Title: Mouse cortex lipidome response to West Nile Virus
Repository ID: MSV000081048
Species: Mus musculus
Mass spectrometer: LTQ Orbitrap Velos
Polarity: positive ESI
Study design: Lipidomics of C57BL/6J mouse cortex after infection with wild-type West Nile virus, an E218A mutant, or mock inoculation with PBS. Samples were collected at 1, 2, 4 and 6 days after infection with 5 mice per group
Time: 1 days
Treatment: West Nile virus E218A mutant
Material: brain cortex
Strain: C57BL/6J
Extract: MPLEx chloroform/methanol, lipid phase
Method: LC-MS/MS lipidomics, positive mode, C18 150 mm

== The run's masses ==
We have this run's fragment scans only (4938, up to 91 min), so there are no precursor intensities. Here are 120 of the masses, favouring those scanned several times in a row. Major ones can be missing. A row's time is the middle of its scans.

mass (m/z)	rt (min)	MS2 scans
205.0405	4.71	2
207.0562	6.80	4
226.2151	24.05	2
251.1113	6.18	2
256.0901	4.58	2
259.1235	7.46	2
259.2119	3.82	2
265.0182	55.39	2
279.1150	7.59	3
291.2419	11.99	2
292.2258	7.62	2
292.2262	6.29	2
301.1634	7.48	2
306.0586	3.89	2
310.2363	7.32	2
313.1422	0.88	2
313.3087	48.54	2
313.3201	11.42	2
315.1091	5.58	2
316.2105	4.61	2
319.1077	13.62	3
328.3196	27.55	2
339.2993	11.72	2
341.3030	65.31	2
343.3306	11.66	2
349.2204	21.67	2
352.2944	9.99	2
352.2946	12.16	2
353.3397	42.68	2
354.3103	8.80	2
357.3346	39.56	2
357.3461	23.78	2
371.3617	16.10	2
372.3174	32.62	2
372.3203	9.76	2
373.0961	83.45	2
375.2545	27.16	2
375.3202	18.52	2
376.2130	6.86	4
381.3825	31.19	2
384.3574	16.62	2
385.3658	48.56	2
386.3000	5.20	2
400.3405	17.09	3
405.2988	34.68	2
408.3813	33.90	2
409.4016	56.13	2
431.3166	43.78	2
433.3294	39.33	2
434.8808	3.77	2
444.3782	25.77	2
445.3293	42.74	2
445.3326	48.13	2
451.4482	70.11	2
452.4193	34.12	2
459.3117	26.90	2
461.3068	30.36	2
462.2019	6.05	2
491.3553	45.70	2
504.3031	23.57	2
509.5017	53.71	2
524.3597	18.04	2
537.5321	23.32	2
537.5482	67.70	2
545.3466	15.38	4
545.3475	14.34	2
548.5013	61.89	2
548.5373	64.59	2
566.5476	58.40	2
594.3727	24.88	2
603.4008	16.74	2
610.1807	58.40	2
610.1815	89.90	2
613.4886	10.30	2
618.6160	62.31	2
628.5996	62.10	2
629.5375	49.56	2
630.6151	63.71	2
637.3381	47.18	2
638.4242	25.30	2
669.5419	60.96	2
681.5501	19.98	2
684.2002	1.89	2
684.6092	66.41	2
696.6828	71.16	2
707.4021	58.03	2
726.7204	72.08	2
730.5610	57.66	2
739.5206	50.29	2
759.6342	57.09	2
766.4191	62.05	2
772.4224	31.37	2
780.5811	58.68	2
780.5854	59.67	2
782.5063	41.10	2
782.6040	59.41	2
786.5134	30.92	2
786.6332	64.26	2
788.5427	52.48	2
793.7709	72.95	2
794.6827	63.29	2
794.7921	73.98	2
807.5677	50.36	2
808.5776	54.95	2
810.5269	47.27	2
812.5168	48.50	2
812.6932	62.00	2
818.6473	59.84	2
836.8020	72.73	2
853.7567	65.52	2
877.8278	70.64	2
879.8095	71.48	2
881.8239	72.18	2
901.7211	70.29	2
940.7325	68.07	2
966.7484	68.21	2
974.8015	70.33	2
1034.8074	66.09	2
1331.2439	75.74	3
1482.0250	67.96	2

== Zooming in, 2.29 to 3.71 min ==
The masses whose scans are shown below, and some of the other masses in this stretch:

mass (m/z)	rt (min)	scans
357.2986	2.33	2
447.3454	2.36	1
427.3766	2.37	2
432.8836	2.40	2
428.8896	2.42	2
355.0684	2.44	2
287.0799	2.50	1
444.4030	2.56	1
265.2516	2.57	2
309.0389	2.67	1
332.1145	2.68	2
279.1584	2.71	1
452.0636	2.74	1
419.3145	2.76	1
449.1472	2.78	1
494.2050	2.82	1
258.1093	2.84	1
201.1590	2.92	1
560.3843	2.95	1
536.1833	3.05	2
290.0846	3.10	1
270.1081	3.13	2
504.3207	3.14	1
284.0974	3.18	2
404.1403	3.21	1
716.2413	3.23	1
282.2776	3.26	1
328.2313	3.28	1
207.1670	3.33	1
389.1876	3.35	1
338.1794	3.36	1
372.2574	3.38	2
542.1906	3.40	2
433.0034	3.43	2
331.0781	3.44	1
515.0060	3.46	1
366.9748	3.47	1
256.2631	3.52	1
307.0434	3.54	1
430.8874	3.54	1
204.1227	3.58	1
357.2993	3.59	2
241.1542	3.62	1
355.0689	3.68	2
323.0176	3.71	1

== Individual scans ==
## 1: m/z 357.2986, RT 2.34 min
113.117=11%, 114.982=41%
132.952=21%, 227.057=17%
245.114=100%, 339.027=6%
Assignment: The ion is C21H41O4+. This scan alone may not settle the call. Much of the strong signal is not assigned to this ion.

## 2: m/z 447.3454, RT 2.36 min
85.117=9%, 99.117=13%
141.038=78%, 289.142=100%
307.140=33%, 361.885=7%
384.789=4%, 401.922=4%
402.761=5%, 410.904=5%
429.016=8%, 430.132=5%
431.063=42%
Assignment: Best ion formula, uncertain: C28H47O4+. This scan alone may not settle the call. Much of the strong signal is not assigned to this ion.

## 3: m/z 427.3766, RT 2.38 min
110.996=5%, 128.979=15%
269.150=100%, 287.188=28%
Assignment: The ion is C26H51O4+. This scan alone may not settle the call. Much of the strong signal is not assigned to this ion.

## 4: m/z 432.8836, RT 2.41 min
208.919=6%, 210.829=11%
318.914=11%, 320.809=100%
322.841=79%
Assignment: Likely inorganic or metal-containing ion. This scan alone may not settle the call.

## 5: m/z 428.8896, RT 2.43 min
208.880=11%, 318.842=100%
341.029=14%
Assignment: The ion is C9H16Cl6O4P+. This scan alone may not settle the call.

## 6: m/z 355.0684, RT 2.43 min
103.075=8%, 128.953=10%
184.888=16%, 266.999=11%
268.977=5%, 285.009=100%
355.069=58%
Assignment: Likely siloxane background ion.

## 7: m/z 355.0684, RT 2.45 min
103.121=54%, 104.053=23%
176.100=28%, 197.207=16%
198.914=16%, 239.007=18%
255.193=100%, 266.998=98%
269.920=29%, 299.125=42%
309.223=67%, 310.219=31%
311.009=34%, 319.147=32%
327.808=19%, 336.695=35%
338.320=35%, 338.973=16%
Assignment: Likely siloxane background ion. This scan alone may not settle the call.

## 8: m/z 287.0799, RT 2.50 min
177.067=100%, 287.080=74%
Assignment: Best ion formula, uncertain: C9H21O6P2+.
Peaks:
m/z 177.067 C7H14O3P+
m/z 287.080 C9H21O6P2+ (precursor)
Chance of each structure for C9H20O6P2 [M+H]+:
0.29 CCC1(COP(C)(=O)OC)COP(C)(=O)OC1
0.71 not listed

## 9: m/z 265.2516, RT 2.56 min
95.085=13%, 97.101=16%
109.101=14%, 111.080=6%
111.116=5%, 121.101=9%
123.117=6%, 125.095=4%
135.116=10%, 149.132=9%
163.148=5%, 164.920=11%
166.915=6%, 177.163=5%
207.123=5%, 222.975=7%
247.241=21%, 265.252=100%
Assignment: The ion is C18H33O+. Class: Fatty Acyls.
Peaks:
m/z 95.085 C7H11+
m/z 97.101 C7H13+
m/z 109.101 C8H13+
m/z 111.080 C7H11O+
m/z 111.116 C8H15+
m/z 121.101 C9H13+
m/z 123.117 C9H15+
m/z 125.095 C8H13O+
m/z 135.116 C10H15+
m/z 149.132 C11H17+
m/z 163.148 C12H19+
m/z 177.163 C13H21+
m/z 247.241 C18H31+
m/z 265.252 C18H33O+ (precursor)

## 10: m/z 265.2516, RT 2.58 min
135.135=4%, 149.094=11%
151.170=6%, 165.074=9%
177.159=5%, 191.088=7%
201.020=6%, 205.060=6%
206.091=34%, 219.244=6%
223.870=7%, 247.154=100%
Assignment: The ion is C18H33O+. This scan alone may not settle the call. Much of the strong signal is not assigned to this ion.

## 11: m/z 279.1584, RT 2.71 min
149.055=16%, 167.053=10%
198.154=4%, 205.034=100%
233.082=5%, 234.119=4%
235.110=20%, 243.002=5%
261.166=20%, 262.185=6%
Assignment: Best ion formula, uncertain: C16H23O4+. This scan alone may not settle the call. Much of the strong signal is not assigned to this ion.

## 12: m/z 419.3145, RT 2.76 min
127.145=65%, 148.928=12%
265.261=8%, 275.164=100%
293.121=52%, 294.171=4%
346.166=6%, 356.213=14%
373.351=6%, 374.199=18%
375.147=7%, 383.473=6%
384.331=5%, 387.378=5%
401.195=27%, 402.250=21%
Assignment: Best ion formula, uncertain: C26H43O4+. Much of the strong signal is not assigned to this ion.

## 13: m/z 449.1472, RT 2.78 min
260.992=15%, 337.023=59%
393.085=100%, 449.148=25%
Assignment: Best ion formula, uncertain: C19H31O8P2+. This scan alone may not settle the call.
Peaks:
m/z 260.992 C5H11O8P2+
m/z 337.023 C11H15O8P2+
m/z 393.085 C15H23O8P2+
m/z 449.148 C19H31O8P2+ (precursor)
Chance of each structure for C19H30O8P2 [M+H]+:
0.32 CC(C)(C)c1ccc(OP2(=O)OCC3(COP(=O)(O)OC3)CO2)c(C(C)(C)C)c1
0.68 not listed

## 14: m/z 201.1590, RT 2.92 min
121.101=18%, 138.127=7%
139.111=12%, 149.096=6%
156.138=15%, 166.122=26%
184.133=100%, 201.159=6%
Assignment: [M+H]+ of C10H20N2O2; a weak lead is decanediamide, NC(=O)CCCCCCCCC(N)=O or something close to it. Class: Fatty Acyls.
Peaks:
m/z 121.101 C9H13+
m/z 138.127 C9H16N+
m/z 139.111 C9H15O+
m/z 156.138 C9H18NO+
m/z 166.122 C10H16NO+
m/z 184.133 C10H18NO2+
m/z 201.159 C10H21N2O2+ (precursor)
Chance of each structure for C10H20N2O2 [M+H]+:
0.39 decanediamide, NC(=O)CCCCCCCCC(N)=O
0.03 2-methylnonanediamide, CC(CCCCCCC(N)=O)C(N)=O
0.58 not listed

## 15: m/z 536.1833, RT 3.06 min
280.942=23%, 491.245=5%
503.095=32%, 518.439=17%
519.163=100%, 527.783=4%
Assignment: Likely siloxane background ion. This scan alone may not settle the call.

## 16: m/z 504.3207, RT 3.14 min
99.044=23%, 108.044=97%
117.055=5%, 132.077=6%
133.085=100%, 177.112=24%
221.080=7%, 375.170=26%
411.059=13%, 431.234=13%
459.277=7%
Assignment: Small ions: 108.044 C6H6NO+, 99.044 C5H7O2+.

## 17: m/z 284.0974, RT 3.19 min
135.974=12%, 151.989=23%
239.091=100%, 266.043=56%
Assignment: The ion is C10H14N5O5+. This scan alone may not settle the call.

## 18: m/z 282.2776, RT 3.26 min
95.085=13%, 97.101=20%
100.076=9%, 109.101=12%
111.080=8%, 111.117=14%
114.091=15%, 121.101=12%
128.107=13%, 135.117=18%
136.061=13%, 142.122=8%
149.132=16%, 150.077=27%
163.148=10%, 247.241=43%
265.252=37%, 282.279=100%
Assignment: A weak lead: FA 18:1 amide, C18H35NO, [M+H]+.
Peaks:
m/z 95.085 C7H11+
m/z 97.101 C7H13+
m/z 100.076 C5H10NO+
m/z 109.101 C8H13+
m/z 111.080 C7H11O+
m/z 111.117 C8H15+
m/z 114.091 C6H12NO+
m/z 121.101 C9H13+
m/z 128.107 C7H14NO+
m/z 135.117 C10H15+
m/z 142.122 C8H16NO+
m/z 149.132 C11H17+
m/z 247.241 C18H31+
m/z 265.252 C18H33O+
m/z 282.279 C18H36NO+ (precursor)

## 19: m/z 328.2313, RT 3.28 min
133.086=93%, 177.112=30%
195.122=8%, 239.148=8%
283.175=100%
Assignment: C14H34NO7+; most likely C14H30O7 as [M+NH4]+. No structure assigned. Class: Organooxygen compounds.
Peaks:
m/z 133.086 C6H13O3+
m/z 177.112 C8H17O4+
m/z 195.122 C8H19O5+
m/z 239.148 C10H23O6+
m/z 283.175 C12H27O7+
Chance of each structure for C14H30O7 [M+NH4]+:
0.29 CCOCCOCCOCCOCCOCCOCCO
0.71 not listed

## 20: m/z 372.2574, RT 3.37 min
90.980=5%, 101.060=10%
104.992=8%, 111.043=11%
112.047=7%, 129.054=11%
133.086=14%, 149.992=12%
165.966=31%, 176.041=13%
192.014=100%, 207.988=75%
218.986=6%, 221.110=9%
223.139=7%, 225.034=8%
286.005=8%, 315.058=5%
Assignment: Small ions: 133.086 C6H13O3+, 101.060 C5H9O2+.

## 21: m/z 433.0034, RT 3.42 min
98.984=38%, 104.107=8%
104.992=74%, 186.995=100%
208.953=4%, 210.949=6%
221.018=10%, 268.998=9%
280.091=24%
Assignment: Reads as salt cluster ion (C10H15O10Na6+).

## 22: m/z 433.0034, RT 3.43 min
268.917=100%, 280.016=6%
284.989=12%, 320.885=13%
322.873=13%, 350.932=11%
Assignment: Likely inorganic or metal-containing ion. This scan alone may not settle the call.

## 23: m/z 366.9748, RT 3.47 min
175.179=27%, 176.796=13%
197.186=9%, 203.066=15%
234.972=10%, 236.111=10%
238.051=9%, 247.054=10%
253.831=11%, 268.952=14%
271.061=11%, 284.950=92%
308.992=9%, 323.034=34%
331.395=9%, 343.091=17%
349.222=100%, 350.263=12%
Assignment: Reads as salt cluster ion (C8H12O8Na4K+). This scan alone may not settle the call.

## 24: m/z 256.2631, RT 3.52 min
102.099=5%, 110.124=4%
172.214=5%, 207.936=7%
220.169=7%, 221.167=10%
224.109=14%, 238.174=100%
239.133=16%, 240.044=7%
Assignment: Best ion formula, uncertain: C16H34NO+. The call may need more than this one scan. Much of the strong signal is not assigned to this ion.

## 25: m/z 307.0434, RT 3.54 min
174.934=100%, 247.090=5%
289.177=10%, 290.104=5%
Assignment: Best ion formula, uncertain: C14H11O8+. This scan alone may not settle the call. Much of the strong signal is not assigned to this ion.

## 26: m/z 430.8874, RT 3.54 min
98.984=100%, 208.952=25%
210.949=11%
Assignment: Likely inorganic or metal-containing ion.

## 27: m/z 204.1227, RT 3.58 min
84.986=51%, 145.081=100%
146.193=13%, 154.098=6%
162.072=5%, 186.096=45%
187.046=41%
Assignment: Best ion formula, uncertain: C9H18NO4+. This scan alone may not settle the call. Much of the strong signal is not assigned to this ion.

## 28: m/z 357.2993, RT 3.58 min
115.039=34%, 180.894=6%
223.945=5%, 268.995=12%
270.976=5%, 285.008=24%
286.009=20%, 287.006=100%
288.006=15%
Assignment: C21H41O4+; most likely C21H40O4 as [M+H]+. No structure assigned. Much of the strong signal is not assigned to this ion.

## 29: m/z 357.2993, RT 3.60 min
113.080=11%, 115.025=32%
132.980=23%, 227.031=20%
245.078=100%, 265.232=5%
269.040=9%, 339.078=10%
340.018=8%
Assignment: Best ion formula, uncertain: C21H41O4+. This scan alone may not settle the call. Much of the strong signal is not assigned to this ion.

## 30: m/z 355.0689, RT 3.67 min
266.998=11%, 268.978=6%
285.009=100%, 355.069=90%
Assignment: Likely siloxane background ion.

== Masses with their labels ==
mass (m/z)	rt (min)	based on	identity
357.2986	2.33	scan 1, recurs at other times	probably C21H41O4+ (the spectrum may be mixed) (perhaps background, or a peak's tail)
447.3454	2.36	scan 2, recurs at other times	tentatively C28H47O4+ (the spectrum may be mixed) (perhaps background, or a peak's tail)
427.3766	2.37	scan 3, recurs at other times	probably C26H51O4+ (the spectrum may be mixed) (perhaps background, or a peak's tail)
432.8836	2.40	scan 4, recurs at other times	probably an inorganic or metal-containing ion (perhaps background, or a peak's tail)
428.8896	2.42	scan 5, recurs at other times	probably C9H16Cl6O4P+ (perhaps background, or a peak's tail)
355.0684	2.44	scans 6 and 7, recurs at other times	probably a siloxane background ion (perhaps background, or a peak's tail)
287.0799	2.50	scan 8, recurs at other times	tentatively C9H21O6P2+ (perhaps background, or a peak's tail)
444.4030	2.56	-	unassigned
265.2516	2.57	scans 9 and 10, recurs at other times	C18H33O+ (perhaps background, or a peak's tail)
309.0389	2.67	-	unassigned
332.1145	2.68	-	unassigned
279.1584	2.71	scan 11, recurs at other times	tentatively C16H23O4+ (the spectrum may be mixed) (perhaps background, or a peak's tail)
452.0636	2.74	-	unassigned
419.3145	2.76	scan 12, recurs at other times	tentatively C26H43O4+ (the spectrum may be mixed) (perhaps background, or a peak's tail)
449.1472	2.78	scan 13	tentatively C19H31O8P2+
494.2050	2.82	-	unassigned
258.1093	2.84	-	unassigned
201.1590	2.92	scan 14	tentatively decanediamide or an isomer, C10H20N2O2 [M+H]+
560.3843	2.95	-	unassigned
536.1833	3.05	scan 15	probably a siloxane background ion
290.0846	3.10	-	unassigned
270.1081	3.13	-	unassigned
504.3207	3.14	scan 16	unassigned
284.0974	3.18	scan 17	probably C10H14N5O5+
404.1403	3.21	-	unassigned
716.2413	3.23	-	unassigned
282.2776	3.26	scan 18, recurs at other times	tentatively FA 18:1 amide, C18H35NO [M+H]+, usually a lab contaminant (perhaps background, or a peak's tail)
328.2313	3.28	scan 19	probably C14H30O7 [M+NH4]+
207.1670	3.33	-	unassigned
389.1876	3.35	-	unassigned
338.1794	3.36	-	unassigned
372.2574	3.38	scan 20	unassigned
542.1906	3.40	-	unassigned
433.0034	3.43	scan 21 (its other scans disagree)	probably a salt cluster ion
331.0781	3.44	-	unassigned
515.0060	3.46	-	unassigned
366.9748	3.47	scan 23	probably a salt cluster ion
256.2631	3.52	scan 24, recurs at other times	tentatively C16H34NO+ (the spectrum may be mixed) (perhaps background, or a peak's tail)
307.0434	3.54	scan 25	tentatively C14H11O8+ (the spectrum may be mixed)
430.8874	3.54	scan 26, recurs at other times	probably an inorganic or metal-containing ion (perhaps background, or a peak's tail)
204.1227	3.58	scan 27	tentatively C9H18NO4+ (the spectrum may be mixed)
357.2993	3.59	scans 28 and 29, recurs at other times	probably C21H40O4 [M+H]+ (the spectrum may be mixed) (perhaps background, or a peak's tail)
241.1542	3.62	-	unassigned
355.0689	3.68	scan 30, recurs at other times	probably a siloxane background ion (perhaps background, or a peak's tail)
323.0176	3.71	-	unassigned